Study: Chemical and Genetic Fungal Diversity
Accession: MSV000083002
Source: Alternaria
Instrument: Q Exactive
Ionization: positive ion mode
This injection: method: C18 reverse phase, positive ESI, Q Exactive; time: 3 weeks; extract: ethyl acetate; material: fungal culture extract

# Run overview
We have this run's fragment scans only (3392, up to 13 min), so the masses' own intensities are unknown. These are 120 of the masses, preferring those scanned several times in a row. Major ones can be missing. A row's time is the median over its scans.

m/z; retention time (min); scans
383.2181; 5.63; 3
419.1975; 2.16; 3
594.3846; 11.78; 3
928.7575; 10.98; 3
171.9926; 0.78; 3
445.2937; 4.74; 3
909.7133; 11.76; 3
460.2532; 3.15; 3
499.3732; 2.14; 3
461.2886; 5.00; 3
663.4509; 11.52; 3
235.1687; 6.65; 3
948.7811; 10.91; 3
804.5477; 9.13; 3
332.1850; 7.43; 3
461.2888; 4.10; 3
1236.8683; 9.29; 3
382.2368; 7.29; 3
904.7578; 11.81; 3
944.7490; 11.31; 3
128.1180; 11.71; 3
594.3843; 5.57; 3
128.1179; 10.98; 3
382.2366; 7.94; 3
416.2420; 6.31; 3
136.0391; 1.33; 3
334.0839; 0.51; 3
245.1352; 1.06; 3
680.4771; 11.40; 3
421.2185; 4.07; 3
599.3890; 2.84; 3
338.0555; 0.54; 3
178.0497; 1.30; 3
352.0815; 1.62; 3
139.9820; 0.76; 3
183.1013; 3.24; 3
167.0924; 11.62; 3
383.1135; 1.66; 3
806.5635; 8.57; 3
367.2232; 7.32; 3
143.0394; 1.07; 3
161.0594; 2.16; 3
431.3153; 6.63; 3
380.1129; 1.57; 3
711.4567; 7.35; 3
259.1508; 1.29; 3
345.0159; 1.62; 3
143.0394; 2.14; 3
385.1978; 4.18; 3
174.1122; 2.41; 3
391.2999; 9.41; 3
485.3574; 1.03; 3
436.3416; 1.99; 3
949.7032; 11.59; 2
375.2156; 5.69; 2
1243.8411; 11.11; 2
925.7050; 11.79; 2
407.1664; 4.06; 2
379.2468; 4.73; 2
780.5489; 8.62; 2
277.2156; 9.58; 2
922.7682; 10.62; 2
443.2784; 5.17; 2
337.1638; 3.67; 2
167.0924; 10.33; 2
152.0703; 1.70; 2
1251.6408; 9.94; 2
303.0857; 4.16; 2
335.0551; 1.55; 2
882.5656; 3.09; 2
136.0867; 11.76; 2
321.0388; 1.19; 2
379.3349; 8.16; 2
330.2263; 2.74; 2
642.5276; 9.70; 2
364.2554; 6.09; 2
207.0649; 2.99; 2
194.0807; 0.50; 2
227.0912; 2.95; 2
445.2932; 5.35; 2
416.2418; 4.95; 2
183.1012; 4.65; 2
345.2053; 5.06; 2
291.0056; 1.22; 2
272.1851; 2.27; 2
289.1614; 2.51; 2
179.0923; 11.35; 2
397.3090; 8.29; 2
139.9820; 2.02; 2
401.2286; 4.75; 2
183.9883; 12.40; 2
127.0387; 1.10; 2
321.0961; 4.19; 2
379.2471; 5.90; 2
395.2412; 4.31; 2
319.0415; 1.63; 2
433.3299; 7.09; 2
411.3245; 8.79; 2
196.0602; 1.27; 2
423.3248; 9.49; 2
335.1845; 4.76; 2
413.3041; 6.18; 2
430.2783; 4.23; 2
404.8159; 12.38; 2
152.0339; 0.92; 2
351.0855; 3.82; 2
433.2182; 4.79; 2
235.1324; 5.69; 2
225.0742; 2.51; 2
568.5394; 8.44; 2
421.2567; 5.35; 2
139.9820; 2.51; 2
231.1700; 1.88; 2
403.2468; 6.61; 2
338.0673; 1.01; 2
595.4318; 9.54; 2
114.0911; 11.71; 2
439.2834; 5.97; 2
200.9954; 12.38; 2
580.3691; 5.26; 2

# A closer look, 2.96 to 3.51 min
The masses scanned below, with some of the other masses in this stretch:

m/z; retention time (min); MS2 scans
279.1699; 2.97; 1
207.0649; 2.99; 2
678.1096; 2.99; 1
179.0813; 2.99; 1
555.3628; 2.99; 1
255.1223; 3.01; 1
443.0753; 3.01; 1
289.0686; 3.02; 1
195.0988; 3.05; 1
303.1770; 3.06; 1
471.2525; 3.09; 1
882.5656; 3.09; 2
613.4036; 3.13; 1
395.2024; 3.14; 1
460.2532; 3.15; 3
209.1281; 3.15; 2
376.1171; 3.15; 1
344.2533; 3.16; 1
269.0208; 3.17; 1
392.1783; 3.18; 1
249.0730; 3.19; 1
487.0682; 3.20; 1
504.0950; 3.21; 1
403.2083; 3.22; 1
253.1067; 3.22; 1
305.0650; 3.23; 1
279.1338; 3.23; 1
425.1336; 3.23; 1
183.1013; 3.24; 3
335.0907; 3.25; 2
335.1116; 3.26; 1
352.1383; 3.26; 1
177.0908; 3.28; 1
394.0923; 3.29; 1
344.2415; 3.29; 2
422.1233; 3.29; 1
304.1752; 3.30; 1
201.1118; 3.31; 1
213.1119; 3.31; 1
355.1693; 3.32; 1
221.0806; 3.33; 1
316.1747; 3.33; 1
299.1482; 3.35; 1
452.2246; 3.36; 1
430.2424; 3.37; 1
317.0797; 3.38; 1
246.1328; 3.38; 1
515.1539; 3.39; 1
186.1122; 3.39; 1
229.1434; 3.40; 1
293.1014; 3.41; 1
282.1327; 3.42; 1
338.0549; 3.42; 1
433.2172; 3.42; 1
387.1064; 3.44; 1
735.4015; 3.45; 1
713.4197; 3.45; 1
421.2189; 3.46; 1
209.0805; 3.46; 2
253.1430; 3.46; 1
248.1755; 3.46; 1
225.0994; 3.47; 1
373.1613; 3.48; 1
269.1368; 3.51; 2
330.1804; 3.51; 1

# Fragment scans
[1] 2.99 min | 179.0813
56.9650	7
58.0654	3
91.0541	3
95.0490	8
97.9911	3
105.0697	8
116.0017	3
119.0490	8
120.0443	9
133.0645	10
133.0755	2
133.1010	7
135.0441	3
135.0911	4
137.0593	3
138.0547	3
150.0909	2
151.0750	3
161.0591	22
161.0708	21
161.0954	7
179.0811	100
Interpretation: Ion formula C9H11N2O2+; adduct and structure open. (p = 1.00).
Peak formulas, by exact mass: 58.0654 = C3H8N+ | 91.0541 = C7H7+ (loss of C2H4N2O2) | 95.0490 = C6H7O+ (loss of C3H4N2O) | 105.0697 = C8H9+ (loss of CH2N2O2) | 119.0490 = C8H7O+ (loss of CH4N2O) | 120.0443 = C7H6NO+ (loss of C2H5NO) | 133.0755 = C8H9N2+ (loss of CH2O2) | 135.0441 = C8H7O2+ (loss of CH4N2) | 135.0911 = C8H11N2+ (loss of CO2) | 137.0593 = C8H9O2+ (loss of CH2N2) | 138.0547 = C7H8NO2+ (loss of C2H3N) | 161.0708 = C9H9N2O+ (loss of H2O) | 179.0811 = C9H11N2O2+ precursor

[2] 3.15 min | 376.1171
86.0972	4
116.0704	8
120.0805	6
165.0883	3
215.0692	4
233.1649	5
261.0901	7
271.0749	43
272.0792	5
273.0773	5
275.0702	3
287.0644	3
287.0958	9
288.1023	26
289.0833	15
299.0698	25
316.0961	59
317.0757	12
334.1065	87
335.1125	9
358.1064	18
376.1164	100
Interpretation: Ion formula probably C22H18NO5+. (p = 0.76).
Peak formulas, by exact mass: 120.0805 = C8H10N+ | 215.0692 = C13H11O3+ | 261.0901 = C18H13O2+ | 271.0749 = C19H11O2+ | 288.1023 = C19H14NO2+ (loss of C3H4O3) | 299.0698 = C20H11O3+ (loss of C2H7NO2) | 316.0961 = C20H14NO3+ (loss of C2H4O2) | 334.1065 = C20H16NO4+ (loss of C2H2O) | 358.1064 = C22H16NO4+ (loss of H2O) | 376.1164 = C22H18NO5+ precursor

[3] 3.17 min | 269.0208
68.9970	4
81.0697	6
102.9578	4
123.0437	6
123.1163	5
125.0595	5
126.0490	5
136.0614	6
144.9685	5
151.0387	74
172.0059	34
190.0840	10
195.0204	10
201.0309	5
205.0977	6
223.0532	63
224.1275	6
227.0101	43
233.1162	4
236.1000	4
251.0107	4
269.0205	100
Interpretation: Likely formula C12H9ClO5 ([M+H]+, ion C12H10ClO5+). (p = 0.93).
Peak formulas, by exact mass: 68.9970 = C3HO2+ | 102.9578 = C3ClO2+ | 123.0437 = C7H7O2+ | 144.9685 = C5H2ClO3+ | 151.0387 = C8H7O3+ | 195.0204 = C10H8ClO2+ (loss of C2H2O3) | 227.0101 = C10H8ClO4+ (loss of C2H2O) | 251.0107 = C12H8ClO4+ (loss of H2O) | 269.0205 = C12H10ClO5+ precursor

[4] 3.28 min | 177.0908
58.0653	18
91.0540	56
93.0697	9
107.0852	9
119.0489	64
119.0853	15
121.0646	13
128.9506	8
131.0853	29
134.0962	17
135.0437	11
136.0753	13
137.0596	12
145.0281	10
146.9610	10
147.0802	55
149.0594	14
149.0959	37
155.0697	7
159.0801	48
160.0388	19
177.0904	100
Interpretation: Ion formula C11H13O2+; adduct and structure open. (p = 0.99).
Peak formulas, by exact mass: 91.0540 = C7H7+ (loss of C4H6O2) | 93.0697 = C7H9+ (loss of C4H4O2) | 107.0852 = C8H11+ (loss of C3H2O2) | 119.0489 = C8H7O+ (loss of C3H6O) | 119.0853 = C9H11+ (loss of C2H2O2) | 121.0646 = C8H9O+ (loss of C3H4O) | 131.0853 = C10H11+ (loss of CH2O2) | 135.0437 = C8H7O2+ (loss of C3H6) | 137.0596 = C8H9O2+ (loss of C3H4) | 147.0802 = C10H11O+ (loss of CH2O) | 149.0594 = C9H9O2+ (loss of C2H4) | 149.0959 = C10H13O+ (loss of CO) | 159.0801 = C11H11O+ (loss of H2O) | 177.0904 = C11H13O2+ precursor

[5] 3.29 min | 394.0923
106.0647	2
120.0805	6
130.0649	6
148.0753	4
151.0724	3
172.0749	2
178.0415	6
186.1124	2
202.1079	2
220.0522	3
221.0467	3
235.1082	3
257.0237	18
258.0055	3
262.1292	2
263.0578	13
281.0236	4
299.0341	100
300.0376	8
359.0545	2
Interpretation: Likely formula C15H18Cl2N2O5 ([M+NH4]+, ion C15H22Cl2N3O5+). (p = 0.81).
Peak formulas, by exact mass: 120.0805 = C8H10N+ | 130.0649 = C9H8N+ | 178.0415 = C10H9ClN+ | 257.0237 = C11H11Cl2N2O+ | 263.0578 = C13H12ClN2O2+ | 299.0341 = C13H13Cl2N2O2+
Ranked candidates for C15H18Cl2N2O5 [M+NH4]+: CC(=O)Nc1ccc(C(O)C(COC(C)=O)NC(=O)C(Cl)Cl)cc1 (in silico) (0.20) | something else (0.80)

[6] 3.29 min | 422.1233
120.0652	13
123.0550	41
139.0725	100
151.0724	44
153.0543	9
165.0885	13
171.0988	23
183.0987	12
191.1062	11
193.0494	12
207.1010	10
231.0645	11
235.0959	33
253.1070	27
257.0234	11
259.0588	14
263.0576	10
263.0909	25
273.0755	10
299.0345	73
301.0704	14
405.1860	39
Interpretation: Small ions: 153.0543 C8H9O3+, 123.0550 C6H7N2O+, 120.0652 C4H10NO3+. Formula candidates: C16H20N7O5S+ 0.36.

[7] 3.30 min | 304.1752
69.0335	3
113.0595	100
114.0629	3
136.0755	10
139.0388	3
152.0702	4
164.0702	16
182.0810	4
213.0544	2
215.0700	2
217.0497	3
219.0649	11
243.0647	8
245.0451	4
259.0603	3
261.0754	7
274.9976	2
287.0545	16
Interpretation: [M+NH4]+ of C14H22O6; best candidate, uncertain: C=C(C)C(=O)OCCOCCOCCOC(=O)C(=C)C. (p = 0.60).
Peak formulas, by exact mass: 113.0595 = C6H9O2+ | 152.0702 = C8H10NO2+ | 164.0702 = C9H10NO2+
Ranked candidates for C14H22O6 [M+NH4]+: C=C(C)C(=O)OCCOCCOCCOC(=O)C(=C)C (0.60) | something else (0.40)

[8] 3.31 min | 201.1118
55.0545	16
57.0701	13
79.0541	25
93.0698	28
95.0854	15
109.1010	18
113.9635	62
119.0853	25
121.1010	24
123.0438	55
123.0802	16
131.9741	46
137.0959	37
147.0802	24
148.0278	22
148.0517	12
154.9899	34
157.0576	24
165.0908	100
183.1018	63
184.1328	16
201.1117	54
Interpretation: Likely formula C10H16O4 ([M+H]+, ion C10H17O4+). (p = 0.88).
Peak formulas, by exact mass: 55.0545 = C4H7+ | 57.0701 = C4H9+ | 79.0541 = C6H7+ | 93.0698 = C7H9+ | 95.0854 = C7H11+ | 109.1010 = C8H13+ (loss of C2H4O4) | 119.0853 = C9H11+ | 123.0438 = C7H7O2+ | 123.0802 = C8H11O+ (loss of C2H6O3) | 137.0959 = C9H13O+ (loss of CH2O2 + H2O) | 147.0802 = C10H11O+ (loss of 3 H2O) | 165.0908 = C10H13O2+ (loss of 2 H2O) | 183.1018 = C10H15O3+ (loss of H2O) | 201.1117 = C10H17O4+ precursor

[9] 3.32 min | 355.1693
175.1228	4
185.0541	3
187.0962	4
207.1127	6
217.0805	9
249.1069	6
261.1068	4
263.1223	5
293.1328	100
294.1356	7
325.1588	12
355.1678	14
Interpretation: Ion formula probably C12H24N6NaO5+. (p = 0.67).
Peak formulas, by exact mass: 249.1069 = C8H14N6NaO2+ | 263.1223 = C9H16N6NaO2+ (loss of C3H8O3) | 293.1328 = C10H18N6NaO3+ (loss of C2H6O2) | 325.1588 = C11H22N6NaO4+ (loss of CH2O) | 355.1678 = C12H24N6NaO5+ precursor
Ranked candidates for C12H24N6O5 [M+Na]+: COCN(COC)c1nc(NCO)nc(N(COC)COC)n1 (0.20) | COCNc1nc(N(CO)COC)nc(N(COC)COC)n1 (0.15) | something else (0.65)

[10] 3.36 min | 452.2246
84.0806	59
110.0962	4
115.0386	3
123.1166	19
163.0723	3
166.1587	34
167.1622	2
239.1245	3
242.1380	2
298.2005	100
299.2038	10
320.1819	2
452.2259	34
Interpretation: [M+Na]+ of C21H35NO8; best candidate, uncertain: COC(=O)CCC(=O)OCCN1C(C)(C)CC(OC(=O)CCC(=O)OC)CC1(C)C. (p = 0.52).
Peak formulas, by exact mass: 84.0806 = C5H10N+ | 110.0962 = C7H12N+ | 123.1166 = C9H15+ | 166.1587 = C11H20N+ | 298.2005 = C16H28NO4+ | 452.2259 = C21H35NNaO8+ precursor
Ranked candidates for C21H35NO8 [M+Na]+: COC(=O)CCC(=O)OCCN1C(C)(C)CC(OC(=O)CCC(=O)OC)CC1(C)C (0.52) | something else (0.48)

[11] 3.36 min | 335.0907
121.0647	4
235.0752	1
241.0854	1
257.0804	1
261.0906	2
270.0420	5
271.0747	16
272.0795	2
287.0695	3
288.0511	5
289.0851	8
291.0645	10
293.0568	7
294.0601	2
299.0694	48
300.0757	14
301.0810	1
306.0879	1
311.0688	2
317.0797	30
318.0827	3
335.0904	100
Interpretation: Ion formula C20H15O5+; adduct and structure open. (p = 0.95).
Peak formulas, by exact mass: 121.0647 = C8H9O+ | 271.0747 = C19H11O2+ (loss of CH2O2 + H2O) | 287.0695 = C19H11O3+ (loss of CH4O2) | 289.0851 = C19H13O3+ (loss of CH2O2) | 291.0645 = C18H11O4+ (loss of C2H4O) | 299.0694 = C20H11O3+ (loss of 2 H2O) | 317.0797 = C20H13O4+ (loss of H2O) | 335.0904 = C20H15O5+ precursor

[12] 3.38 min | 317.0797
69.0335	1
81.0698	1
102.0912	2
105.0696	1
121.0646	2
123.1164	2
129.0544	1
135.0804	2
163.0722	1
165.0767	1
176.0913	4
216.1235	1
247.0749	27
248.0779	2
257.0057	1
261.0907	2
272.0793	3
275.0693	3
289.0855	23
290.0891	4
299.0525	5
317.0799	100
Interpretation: Ion formula C20H13O4+; adduct and structure open. (p = 0.94).
Peak formulas, by exact mass: 247.0749 = C17H11O2+ (loss of C3H2O2) | 261.0907 = C18H13O2+ (loss of C2O2) | 275.0693 = C18H11O3+ (loss of C2H2O) | 289.0855 = C19H13O3+ (loss of CO) | 317.0799 = C20H13O4+ precursor

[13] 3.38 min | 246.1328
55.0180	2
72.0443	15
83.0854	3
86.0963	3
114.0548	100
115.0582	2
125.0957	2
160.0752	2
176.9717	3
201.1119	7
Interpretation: Ion formula C11H20NO5+; adduct and structure open. (p = 0.99). Likely class: Carboxylic acids and derivatives.
Peak formulas, by exact mass: 72.0443 = C3H6NO+ | 114.0548 = C5H8NO2+ | 201.1119 = C10H17O4+ (loss of CH3NO)

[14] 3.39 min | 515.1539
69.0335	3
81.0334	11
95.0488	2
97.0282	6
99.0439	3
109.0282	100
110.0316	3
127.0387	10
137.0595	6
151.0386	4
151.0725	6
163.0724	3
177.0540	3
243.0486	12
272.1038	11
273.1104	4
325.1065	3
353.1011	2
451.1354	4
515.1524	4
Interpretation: Small ions: 137.0595 C8H9O2+, 127.0387 C6H7O3+, 109.0282 C6H5O2+, 97.0282 C5H5O2+, 81.0334 C5H5O+.

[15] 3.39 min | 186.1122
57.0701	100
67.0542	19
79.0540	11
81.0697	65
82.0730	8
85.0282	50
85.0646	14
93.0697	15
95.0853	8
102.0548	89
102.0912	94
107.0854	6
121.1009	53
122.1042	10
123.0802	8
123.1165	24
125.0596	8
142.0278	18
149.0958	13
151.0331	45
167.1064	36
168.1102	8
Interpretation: Likely formula C9H15NO3 ([M+H]+, ion C9H16NO3+). (p = 0.81).
Peak formulas, by exact mass: 57.0701 = C4H9+ | 67.0542 = C5H7+ | 79.0540 = C6H7+ | 81.0697 = C6H9+ | 85.0282 = C4H5O2+ | 85.0646 = C5H9O+ | 93.0697 = C7H9+ (loss of C2H7NO3) | 95.0853 = C7H11+ (loss of C2H5NO3) | 102.0548 = C4H8NO2+ (loss of C5H8O) | 102.0912 = C5H12NO+ (loss of C4H4O2) | 107.0854 = C8H11+ (loss of CH5NO3) | 123.0802 = C8H11O+ (loss of CH5NO2) | 125.0596 = C7H9O2+ (loss of C2H7NO)
Ranked candidates for C9H15NO3 [M+H]+: CC(=O)CC(=O)NC(=O)CC(C)C (in silico) (0.07) | 2-methyl-N-(3-oxobutanoyl)butanamide, CCC(C)C(=O)NC(=O)CC(C)=O (0.06) | N-(3-oxobutanoyl)pentanamide, CCCCC(=O)NC(=O)CC(C)=O (0.04) | something else (0.83)

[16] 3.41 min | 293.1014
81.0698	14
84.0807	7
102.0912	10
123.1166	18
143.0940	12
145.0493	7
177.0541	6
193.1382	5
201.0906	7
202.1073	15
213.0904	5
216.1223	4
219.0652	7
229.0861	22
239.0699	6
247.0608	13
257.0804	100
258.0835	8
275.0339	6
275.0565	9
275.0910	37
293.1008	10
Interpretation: Likely Altenuene, COc1cc(O)c2c(c1)C1=CC(O)C(O)CC1(C)OC2=O (C15H16O6, [M+H]+). (p = 0.75).
Peak formulas, by exact mass: 81.0698 = C6H9+ | 145.0493 = C6H9O4+ | 177.0541 = C10H9O3+ | 201.0906 = C13H13O2+ (loss of C2H4O4) | 213.0904 = C14H13O2+ (loss of CH4O4) | 219.0652 = C12H11O4+ (loss of C3H6O2) | 229.0861 = C14H13O3+ (loss of CH2O2 + H2O) | 239.0699 = C15H11O3+ (loss of 3 H2O) | 257.0804 = C15H13O4+ (loss of 2 H2O) | 275.0910 = C15H15O5+ (loss of H2O) | 293.1008 = C15H17O6+ precursor
Ranked candidates for C15H16O6 [M+H]+: Altenuene, COc1cc(O)c2c(c1)C1=CC(O)C(O)CC1(C)OC2=O (0.75) | something else (0.25)

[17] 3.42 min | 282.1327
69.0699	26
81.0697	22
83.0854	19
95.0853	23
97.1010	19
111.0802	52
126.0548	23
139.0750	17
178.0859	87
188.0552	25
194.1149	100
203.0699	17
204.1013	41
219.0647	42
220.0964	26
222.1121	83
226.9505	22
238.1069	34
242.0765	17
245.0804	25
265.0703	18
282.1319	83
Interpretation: Ion formula C14H20NO5+; adduct and structure open. A better scan would help confirm this. (p = 0.96).
Peak formulas, by exact mass: 69.0699 = C5H9+ | 81.0697 = C6H9+ | 83.0854 = C6H11+ | 95.0853 = C7H11+ | 97.1010 = C7H13+ | 111.0802 = C7H11O+ | 139.0750 = C8H11O2+ | 178.0859 = C10H12NO2+ | 188.0552 = C7H10NO5+ (loss of C7H10) | 203.0699 = C12H11O3+ | 204.1013 = C12H14NO2+ (loss of C2H6O3) | 219.0647 = C12H11O4+ | 220.0964 = C12H14NO3+ (loss of C2H6O2) | 222.1121 = C12H16NO3+ (loss of C2H4O2) | 238.1069 = C12H16NO4+ (loss of C2H4O) | 282.1319 = C14H20NO5+ precursor

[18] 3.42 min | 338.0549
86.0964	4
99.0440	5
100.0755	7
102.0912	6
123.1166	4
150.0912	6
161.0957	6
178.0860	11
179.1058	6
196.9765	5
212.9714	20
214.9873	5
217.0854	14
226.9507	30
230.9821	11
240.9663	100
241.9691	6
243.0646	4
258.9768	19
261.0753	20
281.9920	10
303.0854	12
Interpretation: Reads as inorganic or metal-containing ion. A better scan would help confirm this. (p = 0.78)

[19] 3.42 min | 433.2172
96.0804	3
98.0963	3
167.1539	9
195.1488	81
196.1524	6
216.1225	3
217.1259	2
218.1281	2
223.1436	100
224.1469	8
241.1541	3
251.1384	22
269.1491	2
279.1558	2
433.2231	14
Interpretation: Small ions: 167.1539 C10H19N2+. Formula candidates: C20H37N2O4S2+ 0.12.

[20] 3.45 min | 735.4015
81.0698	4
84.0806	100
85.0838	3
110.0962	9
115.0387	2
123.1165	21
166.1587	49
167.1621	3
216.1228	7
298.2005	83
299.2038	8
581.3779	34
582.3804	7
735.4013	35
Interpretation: Small ions: 166.1587 C11H20N+, 123.1165 C9H15+, 110.0962 C7H12N+, 84.0806 C5H10N+.

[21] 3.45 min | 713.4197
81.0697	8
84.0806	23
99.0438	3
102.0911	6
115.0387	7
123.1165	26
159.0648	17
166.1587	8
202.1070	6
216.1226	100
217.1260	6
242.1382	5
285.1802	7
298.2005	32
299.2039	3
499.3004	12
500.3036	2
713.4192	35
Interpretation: Ion formula probably C36H61N2O12+. (p = 0.67).
Peak formulas, by exact mass: 81.0697 = C6H9+ | 84.0806 = C5H10N+ | 102.0911 = C5H12NO+ | 115.0387 = C5H7O3+ | 123.1165 = C9H15+ | 159.0648 = C7H11O4+ | 166.1587 = C11H20N+ | 202.1070 = C9H16NO4+ | 216.1226 = C10H18NO4+ | 242.1382 = C12H20NO4+ | 285.1802 = C14H25N2O4+ | 298.2005 = C16H28NO4+ | 499.3004 = C25H43N2O8+ | 713.4192 = C36H61N2O12+ precursor

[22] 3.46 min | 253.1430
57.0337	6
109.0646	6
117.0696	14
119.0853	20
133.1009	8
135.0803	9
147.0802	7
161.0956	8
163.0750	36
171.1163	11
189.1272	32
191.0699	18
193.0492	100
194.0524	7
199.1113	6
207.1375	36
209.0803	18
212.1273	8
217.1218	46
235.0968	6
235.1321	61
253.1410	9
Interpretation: Likely formula C14H20O4 ([M+H]+, ion C14H21O4+). (p = 0.95).
Peak formulas, by exact mass: 57.0337 = C3H5O+ | 109.0646 = C7H9O+ | 117.0696 = C9H9+ | 119.0853 = C9H11+ | 133.1009 = C10H13+ | 135.0803 = C9H11O+ | 147.0802 = C10H11O+ | 161.0956 = C11H13O+ (loss of C3H8O3) | 163.0750 = C10H11O2+ (loss of C4H10O2) | 171.1163 = C13H15+ | 189.1272 = C13H17O+ (loss of CH2O2 + H2O) | 191.0699 = C11H11O3+ | 199.1113 = C14H15O+ (loss of 3 H2O) | 207.1375 = C13H19O2+ (loss of CH2O2) | 209.0803 = C11H13O4+ (loss of C3H8) | 217.1218 = C14H17O2+ (loss of 2 H2O) | 235.1321 = C14H19O3+ (loss of H2O) | 253.1410 = C14H21O4+ precursor

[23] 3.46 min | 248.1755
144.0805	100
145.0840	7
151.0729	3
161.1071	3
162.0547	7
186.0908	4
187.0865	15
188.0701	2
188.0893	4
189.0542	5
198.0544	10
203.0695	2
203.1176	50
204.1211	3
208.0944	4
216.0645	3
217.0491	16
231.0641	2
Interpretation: [M+NH4]+ of C14H18N2O; a weak lead is tryptamine-C4:0, CCCC(=O)NCCc1c[nH]c2ccccc12 or something close to it. (p = 0.53).
Peak formulas, by exact mass: 144.0805 = C10H10N+ | 203.1176 = C12H15N2O+ (loss of C2H7N)

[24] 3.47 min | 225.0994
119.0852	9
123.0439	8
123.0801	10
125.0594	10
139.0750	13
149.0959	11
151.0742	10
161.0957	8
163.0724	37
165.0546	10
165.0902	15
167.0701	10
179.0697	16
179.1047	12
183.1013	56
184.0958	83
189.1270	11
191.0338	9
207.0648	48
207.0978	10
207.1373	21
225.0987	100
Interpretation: Small ions: 167.0701 C9H11O3+, 149.0959 C10H13O+, 123.0801 C8H11O+, 119.0852 C9H11+.

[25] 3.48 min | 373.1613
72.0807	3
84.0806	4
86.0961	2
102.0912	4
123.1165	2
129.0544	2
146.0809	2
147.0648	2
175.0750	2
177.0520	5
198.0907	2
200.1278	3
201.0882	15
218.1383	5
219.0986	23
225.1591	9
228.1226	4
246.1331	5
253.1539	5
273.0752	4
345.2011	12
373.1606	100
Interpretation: Small ions: 147.0648 C6H11O4+, 146.0809 C6H12NO3+, 129.0544 C6H9O3+, 123.1165 C9H15+, 102.0912 C5H12NO+, 86.0961 C5H12N+, 84.0806 C5H10N+, 72.0807 C4H10N+.

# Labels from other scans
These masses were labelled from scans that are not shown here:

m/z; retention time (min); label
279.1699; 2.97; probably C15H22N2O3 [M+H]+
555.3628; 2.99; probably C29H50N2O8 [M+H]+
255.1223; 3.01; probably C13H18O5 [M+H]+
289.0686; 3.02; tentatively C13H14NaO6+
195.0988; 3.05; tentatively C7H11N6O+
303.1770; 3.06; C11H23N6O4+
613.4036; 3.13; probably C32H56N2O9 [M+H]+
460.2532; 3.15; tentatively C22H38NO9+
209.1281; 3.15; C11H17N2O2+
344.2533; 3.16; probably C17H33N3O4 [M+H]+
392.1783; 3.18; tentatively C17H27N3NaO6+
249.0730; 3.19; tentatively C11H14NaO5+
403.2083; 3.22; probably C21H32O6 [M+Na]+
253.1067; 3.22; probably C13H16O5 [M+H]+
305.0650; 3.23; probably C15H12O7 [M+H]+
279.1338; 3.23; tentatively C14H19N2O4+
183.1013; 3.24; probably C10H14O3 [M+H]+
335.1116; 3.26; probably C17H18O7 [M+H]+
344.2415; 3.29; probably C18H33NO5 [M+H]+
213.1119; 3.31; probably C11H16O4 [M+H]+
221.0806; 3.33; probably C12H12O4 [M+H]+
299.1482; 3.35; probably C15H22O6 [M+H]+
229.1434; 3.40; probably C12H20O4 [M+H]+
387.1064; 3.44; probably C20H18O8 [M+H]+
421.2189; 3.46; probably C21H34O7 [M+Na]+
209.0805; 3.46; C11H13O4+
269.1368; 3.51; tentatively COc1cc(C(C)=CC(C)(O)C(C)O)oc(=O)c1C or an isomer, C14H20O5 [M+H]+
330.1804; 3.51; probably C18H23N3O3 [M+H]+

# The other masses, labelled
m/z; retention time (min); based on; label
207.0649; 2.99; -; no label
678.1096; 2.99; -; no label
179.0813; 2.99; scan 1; C9H11N2O2+
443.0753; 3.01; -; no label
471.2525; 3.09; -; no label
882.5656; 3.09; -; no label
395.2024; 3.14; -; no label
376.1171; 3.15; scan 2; tentatively C22H18NO5+
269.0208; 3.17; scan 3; probably C12H9ClO5 [M+H]+
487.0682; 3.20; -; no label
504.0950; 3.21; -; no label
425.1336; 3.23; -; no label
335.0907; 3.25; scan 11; C20H15O5+
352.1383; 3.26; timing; probably [M+NH4]+ of the molecule that gives 335.1116 (C17H18O7)
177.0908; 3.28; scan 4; C11H13O2+
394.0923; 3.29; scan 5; probably C15H18Cl2N2O5 [M+NH4]+
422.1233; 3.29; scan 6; no label
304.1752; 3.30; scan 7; tentatively C=C(C)C(=O)OCCOCCOCCOC(=O)C(=C)C, C14H22O6 [M+NH4]+, usually a lab contaminant
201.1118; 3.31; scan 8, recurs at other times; probably C10H16O4 [M+H]+ (perhaps background, or a peak's tail)
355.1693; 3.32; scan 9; tentatively C12H24N6NaO5+
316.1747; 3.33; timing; probably [M+NH4]+ of the molecule that gives 299.1482 (C15H22O6)
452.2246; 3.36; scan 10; tentatively COC(=O)CCC(=O)OCCN1C(C)(C)CC(OC(=O)CCC(=O)OC)CC1(C)C, C21H35NO8 [M+Na]+, usually a lab contaminant
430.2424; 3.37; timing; probably [M+H]+ of the molecule that gives 452.2246 (C21H35NO8), usually a lab contaminant
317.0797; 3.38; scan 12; C20H13O4+
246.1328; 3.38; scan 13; C11H20NO5+
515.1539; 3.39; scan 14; no label
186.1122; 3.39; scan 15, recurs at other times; probably C9H15NO3 [M+H]+ (perhaps background, or a peak's tail)
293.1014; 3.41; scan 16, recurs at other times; likely Altenuene, C15H16O6 [M+H]+ (perhaps background, or a peak's tail)
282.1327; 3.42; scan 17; probably C14H20NO5+
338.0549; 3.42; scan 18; probably an inorganic or metal-containing ion
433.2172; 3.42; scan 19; no label
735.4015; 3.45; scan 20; no label
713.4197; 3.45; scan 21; tentatively C36H61N2O12+
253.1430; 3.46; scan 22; probably C14H20O4 [M+H]+
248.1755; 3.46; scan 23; tentatively tryptamine-C4:0 or an isomer, C14H18N2O [M+NH4]+
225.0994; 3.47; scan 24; no label
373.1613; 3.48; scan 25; no label

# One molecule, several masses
- At 3.26 min, 2 masses probably come from one molecule, C17H18O7: 335.1116 [M+H]+ and 352.1383 [M+NH4]+.
- At 3.35 min, 2 masses probably come from one molecule, C15H22O6: 299.1482 [M+H]+ and 316.1747 [M+NH4]+.
- At 3.36 min, 2 masses probably come from one molecule, tentatively COC(=O)CCC(=O)OCCN1C(C)(C)CC(OC(=O)CCC(=O)OC)CC1(C)C (C21H35NO8), usually a lab contaminant: 452.2246 [M+Na]+ and 430.2424 [M+H]+.